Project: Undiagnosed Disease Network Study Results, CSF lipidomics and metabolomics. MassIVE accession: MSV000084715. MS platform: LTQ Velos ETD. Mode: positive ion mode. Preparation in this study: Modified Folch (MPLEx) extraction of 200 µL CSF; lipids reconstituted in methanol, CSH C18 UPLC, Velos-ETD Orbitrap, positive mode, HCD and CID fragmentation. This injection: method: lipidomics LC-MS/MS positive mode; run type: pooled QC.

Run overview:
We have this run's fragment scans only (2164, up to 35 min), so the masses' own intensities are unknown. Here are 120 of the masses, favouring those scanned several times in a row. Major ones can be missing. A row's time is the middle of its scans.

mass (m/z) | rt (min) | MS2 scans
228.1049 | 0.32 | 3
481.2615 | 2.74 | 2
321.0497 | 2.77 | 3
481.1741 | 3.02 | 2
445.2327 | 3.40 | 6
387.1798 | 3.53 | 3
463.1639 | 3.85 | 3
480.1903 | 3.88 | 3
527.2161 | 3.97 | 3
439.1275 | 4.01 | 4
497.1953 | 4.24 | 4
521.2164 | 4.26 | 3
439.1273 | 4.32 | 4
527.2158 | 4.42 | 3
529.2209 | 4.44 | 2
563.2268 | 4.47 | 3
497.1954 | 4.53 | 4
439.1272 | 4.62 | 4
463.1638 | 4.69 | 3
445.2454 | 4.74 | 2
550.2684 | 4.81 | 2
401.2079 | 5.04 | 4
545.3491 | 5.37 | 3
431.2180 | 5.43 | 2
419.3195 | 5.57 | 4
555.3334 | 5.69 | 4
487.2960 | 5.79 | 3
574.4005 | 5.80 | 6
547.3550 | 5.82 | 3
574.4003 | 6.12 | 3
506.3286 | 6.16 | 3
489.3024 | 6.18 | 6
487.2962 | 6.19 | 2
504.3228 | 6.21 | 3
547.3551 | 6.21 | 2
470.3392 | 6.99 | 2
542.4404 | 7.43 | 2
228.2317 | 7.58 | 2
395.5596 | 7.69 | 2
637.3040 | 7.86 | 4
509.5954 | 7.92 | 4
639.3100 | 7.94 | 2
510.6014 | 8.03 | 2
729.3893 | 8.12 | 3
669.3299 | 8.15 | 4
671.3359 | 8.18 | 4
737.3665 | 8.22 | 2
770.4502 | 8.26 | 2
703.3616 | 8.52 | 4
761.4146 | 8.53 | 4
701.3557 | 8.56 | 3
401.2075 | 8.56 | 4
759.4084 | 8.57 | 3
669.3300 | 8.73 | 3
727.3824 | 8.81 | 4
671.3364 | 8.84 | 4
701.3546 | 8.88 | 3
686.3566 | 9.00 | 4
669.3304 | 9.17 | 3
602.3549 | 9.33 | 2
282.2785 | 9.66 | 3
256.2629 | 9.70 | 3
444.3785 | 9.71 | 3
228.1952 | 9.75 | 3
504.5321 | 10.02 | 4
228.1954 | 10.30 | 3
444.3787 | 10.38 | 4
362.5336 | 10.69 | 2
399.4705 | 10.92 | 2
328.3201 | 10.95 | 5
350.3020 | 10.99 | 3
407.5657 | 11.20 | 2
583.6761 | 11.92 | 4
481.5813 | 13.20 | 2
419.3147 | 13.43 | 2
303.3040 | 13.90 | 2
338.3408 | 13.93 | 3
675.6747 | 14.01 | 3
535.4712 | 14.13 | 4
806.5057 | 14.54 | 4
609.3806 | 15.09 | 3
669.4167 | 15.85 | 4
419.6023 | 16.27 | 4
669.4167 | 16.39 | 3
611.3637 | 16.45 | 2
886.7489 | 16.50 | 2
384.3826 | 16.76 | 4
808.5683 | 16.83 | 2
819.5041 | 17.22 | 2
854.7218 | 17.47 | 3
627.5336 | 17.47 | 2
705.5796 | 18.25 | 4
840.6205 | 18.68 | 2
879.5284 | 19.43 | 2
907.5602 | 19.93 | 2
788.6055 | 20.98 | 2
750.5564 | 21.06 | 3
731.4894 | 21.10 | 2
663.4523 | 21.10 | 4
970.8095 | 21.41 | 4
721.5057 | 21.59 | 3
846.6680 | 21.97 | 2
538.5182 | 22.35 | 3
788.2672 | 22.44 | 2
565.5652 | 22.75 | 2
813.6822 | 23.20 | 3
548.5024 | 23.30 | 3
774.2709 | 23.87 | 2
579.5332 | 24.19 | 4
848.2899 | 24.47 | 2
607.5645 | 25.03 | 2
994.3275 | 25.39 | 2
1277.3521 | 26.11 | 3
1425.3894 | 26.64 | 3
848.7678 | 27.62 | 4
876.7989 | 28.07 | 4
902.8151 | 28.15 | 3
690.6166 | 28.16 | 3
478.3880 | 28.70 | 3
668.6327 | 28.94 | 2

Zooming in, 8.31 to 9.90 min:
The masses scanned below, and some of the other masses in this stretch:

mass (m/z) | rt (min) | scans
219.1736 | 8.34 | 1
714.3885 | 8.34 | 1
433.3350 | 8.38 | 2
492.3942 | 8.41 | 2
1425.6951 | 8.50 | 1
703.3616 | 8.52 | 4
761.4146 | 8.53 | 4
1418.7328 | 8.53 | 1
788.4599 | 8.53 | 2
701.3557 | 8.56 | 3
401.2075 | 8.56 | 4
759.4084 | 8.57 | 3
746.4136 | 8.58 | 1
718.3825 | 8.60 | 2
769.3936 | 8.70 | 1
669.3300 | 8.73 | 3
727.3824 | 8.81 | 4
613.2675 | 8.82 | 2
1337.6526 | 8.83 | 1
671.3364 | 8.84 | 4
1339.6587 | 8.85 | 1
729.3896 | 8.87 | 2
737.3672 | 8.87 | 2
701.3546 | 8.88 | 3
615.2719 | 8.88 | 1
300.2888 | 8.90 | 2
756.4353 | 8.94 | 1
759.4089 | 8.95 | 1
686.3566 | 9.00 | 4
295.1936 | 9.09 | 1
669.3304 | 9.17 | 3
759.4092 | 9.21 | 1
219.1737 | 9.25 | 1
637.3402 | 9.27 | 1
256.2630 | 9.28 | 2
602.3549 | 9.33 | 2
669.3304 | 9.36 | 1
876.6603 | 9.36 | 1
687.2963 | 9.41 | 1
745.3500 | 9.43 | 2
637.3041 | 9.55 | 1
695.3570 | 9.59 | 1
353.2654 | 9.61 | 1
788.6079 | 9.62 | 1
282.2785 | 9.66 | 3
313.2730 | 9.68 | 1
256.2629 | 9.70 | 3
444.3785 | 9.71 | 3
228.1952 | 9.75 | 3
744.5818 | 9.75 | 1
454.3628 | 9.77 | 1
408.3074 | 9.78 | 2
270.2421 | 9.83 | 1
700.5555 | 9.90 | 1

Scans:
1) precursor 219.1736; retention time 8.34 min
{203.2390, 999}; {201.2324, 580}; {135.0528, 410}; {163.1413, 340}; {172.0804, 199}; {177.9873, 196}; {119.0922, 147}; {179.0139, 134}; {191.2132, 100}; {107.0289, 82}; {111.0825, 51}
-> Ion formula probably C15H23O+. A better scan would help confirm this. Much of the strong signal is not assigned to this ion.

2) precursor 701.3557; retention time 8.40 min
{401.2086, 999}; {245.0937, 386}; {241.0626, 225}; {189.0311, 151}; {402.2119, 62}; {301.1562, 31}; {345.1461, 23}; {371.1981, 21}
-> Ion formula probably C35H59O10P2+. (p = 0.75).
Peak formulas, by exact mass: 401.2086: C20H34O6P+ | 245.0937: C11H18O4P+ | 241.0626: C11H14O4P+ | 189.0311: C7H10O4P+

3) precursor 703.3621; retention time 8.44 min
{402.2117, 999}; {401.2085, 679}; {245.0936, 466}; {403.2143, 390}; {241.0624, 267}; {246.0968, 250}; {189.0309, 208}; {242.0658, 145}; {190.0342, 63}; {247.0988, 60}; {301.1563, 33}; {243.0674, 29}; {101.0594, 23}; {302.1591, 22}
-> Ion formula probably C35H59O10P2+. The selected precursor is its M+2 isotope peak.

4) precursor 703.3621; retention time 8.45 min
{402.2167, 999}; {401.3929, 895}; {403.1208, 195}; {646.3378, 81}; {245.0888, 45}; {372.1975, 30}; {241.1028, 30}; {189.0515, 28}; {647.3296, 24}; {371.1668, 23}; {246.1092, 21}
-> Ion formula probably C35H59O10P2+. The selected precursor is its M+2 isotope peak.

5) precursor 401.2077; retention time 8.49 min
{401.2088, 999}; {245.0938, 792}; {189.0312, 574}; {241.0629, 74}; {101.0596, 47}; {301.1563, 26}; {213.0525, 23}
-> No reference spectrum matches. Formula candidates: C20H34O6P+, score 0.58; C25H30NaO3+, score 0.09. Under C20H34O6P+: assigned product ions: 245.0938 C11H18O4P+, 241.0629 C11H14O4P+, 189.0312 C7H10O4P+, 101.0596 C5H9O2+.

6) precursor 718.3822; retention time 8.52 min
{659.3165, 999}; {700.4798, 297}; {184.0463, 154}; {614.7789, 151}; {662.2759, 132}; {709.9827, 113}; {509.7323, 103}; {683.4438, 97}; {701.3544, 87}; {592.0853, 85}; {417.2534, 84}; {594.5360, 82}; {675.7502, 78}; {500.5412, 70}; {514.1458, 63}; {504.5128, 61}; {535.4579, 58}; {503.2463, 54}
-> Ion formula probably C36H56N5O8S+.

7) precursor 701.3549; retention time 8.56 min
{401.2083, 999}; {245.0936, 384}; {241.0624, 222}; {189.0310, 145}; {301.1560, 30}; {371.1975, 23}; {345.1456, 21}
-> Ion formula probably C35H59O10P2+. (p = 0.75).
Peak formulas, by exact mass: 401.2083: C20H34O6P+ | 245.0936: C11H18O4P+ | 241.0624: C11H14O4P+ | 189.0310: C7H10O4P+

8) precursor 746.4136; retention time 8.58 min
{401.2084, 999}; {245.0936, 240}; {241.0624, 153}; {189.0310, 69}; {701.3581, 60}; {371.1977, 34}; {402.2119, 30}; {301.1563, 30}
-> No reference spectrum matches. Formula candidates: C37H66NO10P2+, score 0.48.

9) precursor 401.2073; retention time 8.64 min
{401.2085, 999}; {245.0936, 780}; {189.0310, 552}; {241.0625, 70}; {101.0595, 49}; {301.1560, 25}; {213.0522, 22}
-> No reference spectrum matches. Formula candidates: C20H34O6P+, score 0.40. Small ions: 101.0595 C5H9O2+.

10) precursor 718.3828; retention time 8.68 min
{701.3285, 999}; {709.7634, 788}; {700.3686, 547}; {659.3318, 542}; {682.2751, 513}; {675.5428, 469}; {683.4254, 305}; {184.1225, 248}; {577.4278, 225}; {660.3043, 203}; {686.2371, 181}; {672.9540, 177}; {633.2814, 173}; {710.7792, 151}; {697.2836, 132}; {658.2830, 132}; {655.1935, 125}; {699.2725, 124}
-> Ion formula probably C35H62NO10P2+. This ion alone may not settle the call.

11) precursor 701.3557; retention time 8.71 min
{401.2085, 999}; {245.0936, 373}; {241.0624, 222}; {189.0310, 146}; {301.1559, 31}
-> Ion formula probably C35H59O10P2+. (p = 0.75).
Peak formulas, by exact mass: 401.2085: C20H34O6P+ | 245.0936: C11H18O4P+ | 241.0624: C11H14O4P+ | 189.0310: C7H10O4P+

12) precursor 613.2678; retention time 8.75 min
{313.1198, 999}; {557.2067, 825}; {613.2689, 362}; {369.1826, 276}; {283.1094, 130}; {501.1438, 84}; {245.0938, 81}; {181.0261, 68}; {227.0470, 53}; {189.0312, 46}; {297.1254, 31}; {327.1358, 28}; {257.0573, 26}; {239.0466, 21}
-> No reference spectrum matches. Formula candidates: C30H47O9P2+, score 0.29. Precursor loses C4H8 to 557.2067.

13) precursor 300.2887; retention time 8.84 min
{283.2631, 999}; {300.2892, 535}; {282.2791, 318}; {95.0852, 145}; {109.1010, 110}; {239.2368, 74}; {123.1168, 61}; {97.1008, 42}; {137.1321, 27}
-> Likely Palmitoylethanolamide, CCCCCCCCCCCCCCCC(=O)NCCO or a close isomer (C18H37NO2, [M+H]+). (p = 0.75). Likely class: Organonitrogen compounds.
Peak formulas, by exact mass: 300.2892: C18H38NO2+ (precursor) | 283.2631: C18H35O2+ | 282.2791: C18H36NO+ | 239.2368: C16H31O+ | 123.1168: C9H15+ | 109.1010: C8H13+ | 97.1008: C7H13+ | 95.0852: C7H11+

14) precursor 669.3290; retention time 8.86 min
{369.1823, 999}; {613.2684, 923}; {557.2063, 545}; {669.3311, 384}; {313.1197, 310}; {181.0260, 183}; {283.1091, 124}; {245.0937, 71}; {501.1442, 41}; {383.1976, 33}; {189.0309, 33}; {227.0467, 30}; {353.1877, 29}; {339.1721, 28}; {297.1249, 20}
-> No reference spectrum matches. Formula candidates: C34H55O9P2+, score 0.11. Precursor loses C4H8 to 613.2684.

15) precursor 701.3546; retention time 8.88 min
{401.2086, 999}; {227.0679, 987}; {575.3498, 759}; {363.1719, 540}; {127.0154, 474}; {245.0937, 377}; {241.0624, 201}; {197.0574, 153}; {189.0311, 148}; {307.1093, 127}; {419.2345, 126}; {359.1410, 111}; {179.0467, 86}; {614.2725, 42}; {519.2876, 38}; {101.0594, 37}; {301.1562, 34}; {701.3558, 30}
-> Ion formula probably C35H59O10P2+. (p = 0.56).
Peak formulas, by exact mass: 701.3558: C35H59O10P2+ (precursor) | 575.3498: C33H52O6P+ | 419.2345: C24H36O4P+ | 401.2086: C20H34O6P+ | 363.1719: C20H28O4P+ | 359.1410: C20H24O4P+ | 307.1093: C16H20O4P+ | 245.0937: C11H18O4P+ | 241.0624: C11H14O4P+ | 227.0679: C7H16O6P+ | 197.0574: C6H14O5P+ | 189.0311: C7H10O4P+ | 179.0467: C6H12O4P+ | 127.0154: C2H8O4P+

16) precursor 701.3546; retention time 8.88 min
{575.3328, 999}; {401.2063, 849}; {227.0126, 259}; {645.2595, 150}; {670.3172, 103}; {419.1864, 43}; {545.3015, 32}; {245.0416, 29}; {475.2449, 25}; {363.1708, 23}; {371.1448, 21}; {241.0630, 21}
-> Ion formula probably C35H59O10P2+. A better scan would help confirm this.

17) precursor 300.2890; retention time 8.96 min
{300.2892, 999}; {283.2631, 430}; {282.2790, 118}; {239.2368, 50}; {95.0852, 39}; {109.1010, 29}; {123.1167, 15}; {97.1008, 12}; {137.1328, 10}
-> Likely Palmitoylethanolamide, CCCCCCCCCCCCCCCC(=O)NCCO or a close isomer (C18H37NO2, [M+H]+). (p = 0.74). Likely class: Organonitrogen compounds.
Peak formulas, by exact mass: 300.2892: C18H38NO2+ (precursor) | 283.2631: C18H35O2+ | 282.2790: C18H36NO+ | 239.2368: C16H31O+ | 109.1010: C8H13+ | 95.0852: C7H11+

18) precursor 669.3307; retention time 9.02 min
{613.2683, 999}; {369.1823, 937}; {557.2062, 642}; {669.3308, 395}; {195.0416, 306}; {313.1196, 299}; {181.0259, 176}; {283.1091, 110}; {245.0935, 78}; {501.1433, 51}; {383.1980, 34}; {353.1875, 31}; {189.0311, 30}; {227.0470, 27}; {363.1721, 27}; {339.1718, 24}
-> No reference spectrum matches. Formula candidates: C34H55O9P2+, score 0.09. Precursor loses C4H8 to 613.2683.

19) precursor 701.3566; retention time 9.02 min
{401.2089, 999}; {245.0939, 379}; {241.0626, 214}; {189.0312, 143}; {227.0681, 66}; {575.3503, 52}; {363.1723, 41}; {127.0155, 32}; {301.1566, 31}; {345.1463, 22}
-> Ion formula probably C35H59O10P2+. (p = 0.75).
Peak formulas, by exact mass: 575.3503: C33H52O6P+ | 401.2089: C20H34O6P+ | 363.1723: C20H28O4P+ | 245.0939: C11H18O4P+ | 241.0626: C11H14O4P+ | 227.0681: C7H16O6P+ | 189.0312: C7H10O4P+

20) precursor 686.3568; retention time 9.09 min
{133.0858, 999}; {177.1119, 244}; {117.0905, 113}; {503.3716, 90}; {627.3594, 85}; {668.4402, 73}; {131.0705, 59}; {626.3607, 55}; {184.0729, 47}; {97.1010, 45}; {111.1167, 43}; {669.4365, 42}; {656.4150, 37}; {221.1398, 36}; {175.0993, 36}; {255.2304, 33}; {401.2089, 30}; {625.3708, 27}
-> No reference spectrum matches. Formula candidates: C43H48N3O5+, score 0.13. Small ions: 133.0858 C6H13O3+, 131.0705 C6H11O3+, 117.0905 C6H13O2+. Often a marker: 133.0858 (polyethylene glycol unit); isomers are possible.

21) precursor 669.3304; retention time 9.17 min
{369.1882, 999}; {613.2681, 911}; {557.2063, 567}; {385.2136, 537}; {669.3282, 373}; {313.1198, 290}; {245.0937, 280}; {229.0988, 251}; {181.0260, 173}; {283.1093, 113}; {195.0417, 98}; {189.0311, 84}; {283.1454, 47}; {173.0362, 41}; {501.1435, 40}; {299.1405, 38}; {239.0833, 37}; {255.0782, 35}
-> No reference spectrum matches. Formula candidates: C34H55O9P2+, score 0.23. Precursor loses C4H8 to 613.2681.

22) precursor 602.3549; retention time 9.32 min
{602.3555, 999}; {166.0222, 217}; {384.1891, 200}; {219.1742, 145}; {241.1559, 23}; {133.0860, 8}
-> [M+Na]+ of C34H49N3O5, probably Cn1c(=O)n(Cc2cc(C(C)(C)C)c(O)c(C(C)(C)C)c2)c(=O)n(Cc2cc(C(C)(C)C)c(O)c(C(C)(C)C)c2)c1=O. (p = 0.77). Likely class: Benzene and substituted derivatives.
Peak formulas, by exact mass: 602.3555: C34H49N3NaO5+ (precursor) | 384.1891: C19H27N3NaO4+ | 241.1559: C15H22NaO+ | 219.1742: C15H23O+ from *Cc1cc(C(C)(C)C)c(O)c(C(C)(C)C)c1 | 166.0222: C4H5N3NaO3+
Possible structures for C34H49N3O5 [M+Na]+ (probability): 0.77 Cn1c(=O)n(Cc2cc(C(C)(C)C)c(O)c(C(C)(C)C)c2)c(=O)n(Cc2cc(C(C)(C)C)c(O)c(C(C)(C)C)c2)c1=O | 0.23 something else

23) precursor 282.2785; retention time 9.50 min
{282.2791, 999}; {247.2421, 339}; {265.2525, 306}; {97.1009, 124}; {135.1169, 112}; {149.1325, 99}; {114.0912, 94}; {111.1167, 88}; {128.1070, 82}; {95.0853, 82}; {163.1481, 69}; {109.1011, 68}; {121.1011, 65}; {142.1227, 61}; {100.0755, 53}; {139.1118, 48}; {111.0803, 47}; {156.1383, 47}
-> Tentatively the lipid FA 18:1 amide (C18H35NO, [M+H]+). (p = 0.61).
Peak formulas, by exact mass: 282.2791: C18H36NO+ (precursor) | 265.2525: C18H33O+ | 247.2421: C18H31+ | 156.1383: C9H18NO+ | 149.1325: C11H17+ | 142.1227: C8H16NO+ | 139.1118: C9H15O+ | 135.1169: C10H15+ | 128.1070: C7H14NO+ | 121.1011: C9H13+ | 114.0912: C6H12NO+ | 111.1167: C8H15+ | 111.0803: C7H11O+ | 109.1011: C8H13+ | 100.0755: C5H10NO+ | 97.1009: C7H13+ | 95.0853: C7H11+

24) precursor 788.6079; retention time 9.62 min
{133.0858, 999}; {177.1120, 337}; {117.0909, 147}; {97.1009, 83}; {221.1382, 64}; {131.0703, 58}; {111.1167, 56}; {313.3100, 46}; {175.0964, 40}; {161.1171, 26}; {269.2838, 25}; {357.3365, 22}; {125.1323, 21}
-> Tentatively CCCCCCCCCCCCCCCCOCCOCCOCCOCCOCCOCCOCCOCCOCCOCCOCCOCCO or a related isomer (C40H82O13, [M+NH4]+). (p = 0.58). Likely class: Organooxygen compounds.
Peak formulas, by exact mass: 313.3100: C20H41O2+ | 221.1382: C10H21O5+ | 177.1120: C8H17O4+ | 133.0858: C6H13O3+ | 131.0703: C6H11O3+ | 117.0909: C6H13O2+ | 111.1167: C8H15+ | 97.1009: C7H13+

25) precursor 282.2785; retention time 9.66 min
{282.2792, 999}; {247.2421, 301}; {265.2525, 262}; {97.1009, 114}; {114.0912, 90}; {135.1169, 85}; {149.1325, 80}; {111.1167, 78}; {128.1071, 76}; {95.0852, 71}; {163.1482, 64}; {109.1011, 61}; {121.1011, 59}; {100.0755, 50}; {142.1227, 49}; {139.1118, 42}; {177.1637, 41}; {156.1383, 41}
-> [M+H]+ of FA 18:1 amide, C18H35NO; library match, given at the level the spectrum supports. Class: fatty acid amide.
Peak formulas, by exact mass: 282.2792: C18H36NO+ (precursor) | 265.2525: C18H33O+ | 247.2421: C18H31+ | 156.1383: C9H18NO+ | 149.1325: C11H17+ | 142.1227: C8H16NO+ | 139.1118: C9H15O+ | 135.1169: C10H15+ | 128.1071: C7H14NO+ | 121.1011: C9H13+ | 114.0912: C6H12NO+ | 111.1167: C8H15+ | 109.1011: C8H13+ | 100.0755: C5H10NO+ | 97.1009: C7H13+ | 95.0852: C7H11+

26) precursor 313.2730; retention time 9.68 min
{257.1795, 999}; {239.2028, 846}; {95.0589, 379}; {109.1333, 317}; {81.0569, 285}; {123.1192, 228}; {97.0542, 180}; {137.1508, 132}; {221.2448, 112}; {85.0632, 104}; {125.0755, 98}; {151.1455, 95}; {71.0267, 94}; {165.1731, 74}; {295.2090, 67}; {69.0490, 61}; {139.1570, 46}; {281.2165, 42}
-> Ion formula probably C19H37O3+. A better scan would help confirm this. Much of the strong signal is not assigned to this ion.

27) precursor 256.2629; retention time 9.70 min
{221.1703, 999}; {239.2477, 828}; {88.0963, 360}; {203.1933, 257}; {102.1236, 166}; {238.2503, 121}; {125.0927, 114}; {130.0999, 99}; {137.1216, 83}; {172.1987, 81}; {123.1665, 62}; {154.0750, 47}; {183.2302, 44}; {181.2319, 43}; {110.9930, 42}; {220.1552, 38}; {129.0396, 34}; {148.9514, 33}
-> Ion formula probably C16H34NO+. Much of the strong signal is not assigned to this ion.

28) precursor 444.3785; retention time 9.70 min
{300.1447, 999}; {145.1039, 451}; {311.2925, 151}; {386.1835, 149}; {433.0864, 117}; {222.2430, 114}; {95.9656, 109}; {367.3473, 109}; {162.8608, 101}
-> Ion formula probably C24H50N3O4+. A better scan would help confirm this.

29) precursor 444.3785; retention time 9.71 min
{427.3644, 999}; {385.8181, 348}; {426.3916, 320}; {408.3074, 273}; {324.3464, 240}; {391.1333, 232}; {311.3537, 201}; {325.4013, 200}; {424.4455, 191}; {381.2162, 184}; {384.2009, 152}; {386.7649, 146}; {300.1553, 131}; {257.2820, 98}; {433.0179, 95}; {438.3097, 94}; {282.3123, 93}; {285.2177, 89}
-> Ion formula probably C24H50N3O4+. A better scan would help confirm this. Much of the strong signal is not assigned to this ion.

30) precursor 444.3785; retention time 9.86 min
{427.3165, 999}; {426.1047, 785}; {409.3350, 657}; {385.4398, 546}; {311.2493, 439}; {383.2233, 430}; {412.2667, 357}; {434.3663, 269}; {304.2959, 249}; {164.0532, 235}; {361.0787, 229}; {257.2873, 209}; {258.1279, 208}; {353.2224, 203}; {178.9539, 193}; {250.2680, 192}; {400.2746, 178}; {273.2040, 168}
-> Ion formula probably C24H50N3O4+. A better scan would help confirm this. Much of the strong signal is not assigned to this ion.

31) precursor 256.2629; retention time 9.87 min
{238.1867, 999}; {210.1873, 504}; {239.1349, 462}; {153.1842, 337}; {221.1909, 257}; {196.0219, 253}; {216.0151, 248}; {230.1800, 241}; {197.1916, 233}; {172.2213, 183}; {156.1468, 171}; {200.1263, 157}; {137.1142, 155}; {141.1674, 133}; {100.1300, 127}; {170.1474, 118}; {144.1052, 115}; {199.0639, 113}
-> Ion formula probably C16H34NO+.

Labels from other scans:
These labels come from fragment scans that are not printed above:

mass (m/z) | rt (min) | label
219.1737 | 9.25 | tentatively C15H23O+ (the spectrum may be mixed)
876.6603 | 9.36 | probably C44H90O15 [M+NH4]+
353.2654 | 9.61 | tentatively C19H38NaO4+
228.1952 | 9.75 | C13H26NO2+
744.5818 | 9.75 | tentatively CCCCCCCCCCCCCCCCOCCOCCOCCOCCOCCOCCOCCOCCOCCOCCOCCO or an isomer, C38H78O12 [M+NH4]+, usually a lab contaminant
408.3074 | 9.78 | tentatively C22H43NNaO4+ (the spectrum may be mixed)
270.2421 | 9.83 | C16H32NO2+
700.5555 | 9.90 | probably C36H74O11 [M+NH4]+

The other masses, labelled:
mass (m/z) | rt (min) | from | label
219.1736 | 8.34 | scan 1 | tentatively C15H23O+ (the spectrum may be mixed)
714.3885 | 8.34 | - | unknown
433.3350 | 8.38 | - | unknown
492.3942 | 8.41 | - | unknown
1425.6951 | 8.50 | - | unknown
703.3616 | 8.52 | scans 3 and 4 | perhaps an isotope peak of C35H59O10P2+
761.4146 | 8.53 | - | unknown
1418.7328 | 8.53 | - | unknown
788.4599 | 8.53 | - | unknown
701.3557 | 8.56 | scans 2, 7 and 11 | tentatively C35H59O10P2+
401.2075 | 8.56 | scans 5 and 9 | unknown
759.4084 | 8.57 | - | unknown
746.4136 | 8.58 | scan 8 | unknown
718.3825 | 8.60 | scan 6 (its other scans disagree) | tentatively C36H56N5O8S+
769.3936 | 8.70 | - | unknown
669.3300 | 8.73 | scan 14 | unknown
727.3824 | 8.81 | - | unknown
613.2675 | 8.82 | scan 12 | unknown
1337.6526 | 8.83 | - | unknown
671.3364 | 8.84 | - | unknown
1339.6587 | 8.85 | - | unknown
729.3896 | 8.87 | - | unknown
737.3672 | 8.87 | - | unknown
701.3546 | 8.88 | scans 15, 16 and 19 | tentatively C35H59O10P2+
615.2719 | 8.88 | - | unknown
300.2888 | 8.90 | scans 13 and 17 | likely Palmitoylethanolamide or an isomer, C18H37NO2 [M+H]+
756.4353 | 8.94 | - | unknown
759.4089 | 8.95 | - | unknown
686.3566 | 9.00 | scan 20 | unknown
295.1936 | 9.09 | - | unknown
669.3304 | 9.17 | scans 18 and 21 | unknown
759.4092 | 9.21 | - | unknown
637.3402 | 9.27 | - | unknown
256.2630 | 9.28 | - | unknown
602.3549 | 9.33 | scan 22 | likely Cn1c(=O)n(Cc2cc(C(C)(C)C)c(O)c(C(C)(C)C)c2)c(=O)n(Cc2cc(C(C)(C)C)c(O)c(C(C)(C)C)c2)c1=O, C34H49N3O5 [M+Na]+, usually a lab contaminant
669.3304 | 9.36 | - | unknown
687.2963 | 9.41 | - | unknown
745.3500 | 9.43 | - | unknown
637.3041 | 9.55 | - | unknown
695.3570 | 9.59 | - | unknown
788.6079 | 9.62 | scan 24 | tentatively CCCCCCCCCCCCCCCCOCCOCCOCCOCCOCCOCCOCCOCCOCCOCCOCCOCCO or an isomer, C40H82O13 [M+NH4]+, usually a lab contaminant
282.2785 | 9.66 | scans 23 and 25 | putatively FA 18:1 amide, C18H35NO [M+H]+, usually a lab contaminant
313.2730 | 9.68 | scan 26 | tentatively C19H37O3+ (the spectrum may be mixed)
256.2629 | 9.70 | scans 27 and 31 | tentatively C16H34NO+ (the spectrum may be mixed)
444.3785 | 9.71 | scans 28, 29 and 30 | tentatively C24H50N3O4+
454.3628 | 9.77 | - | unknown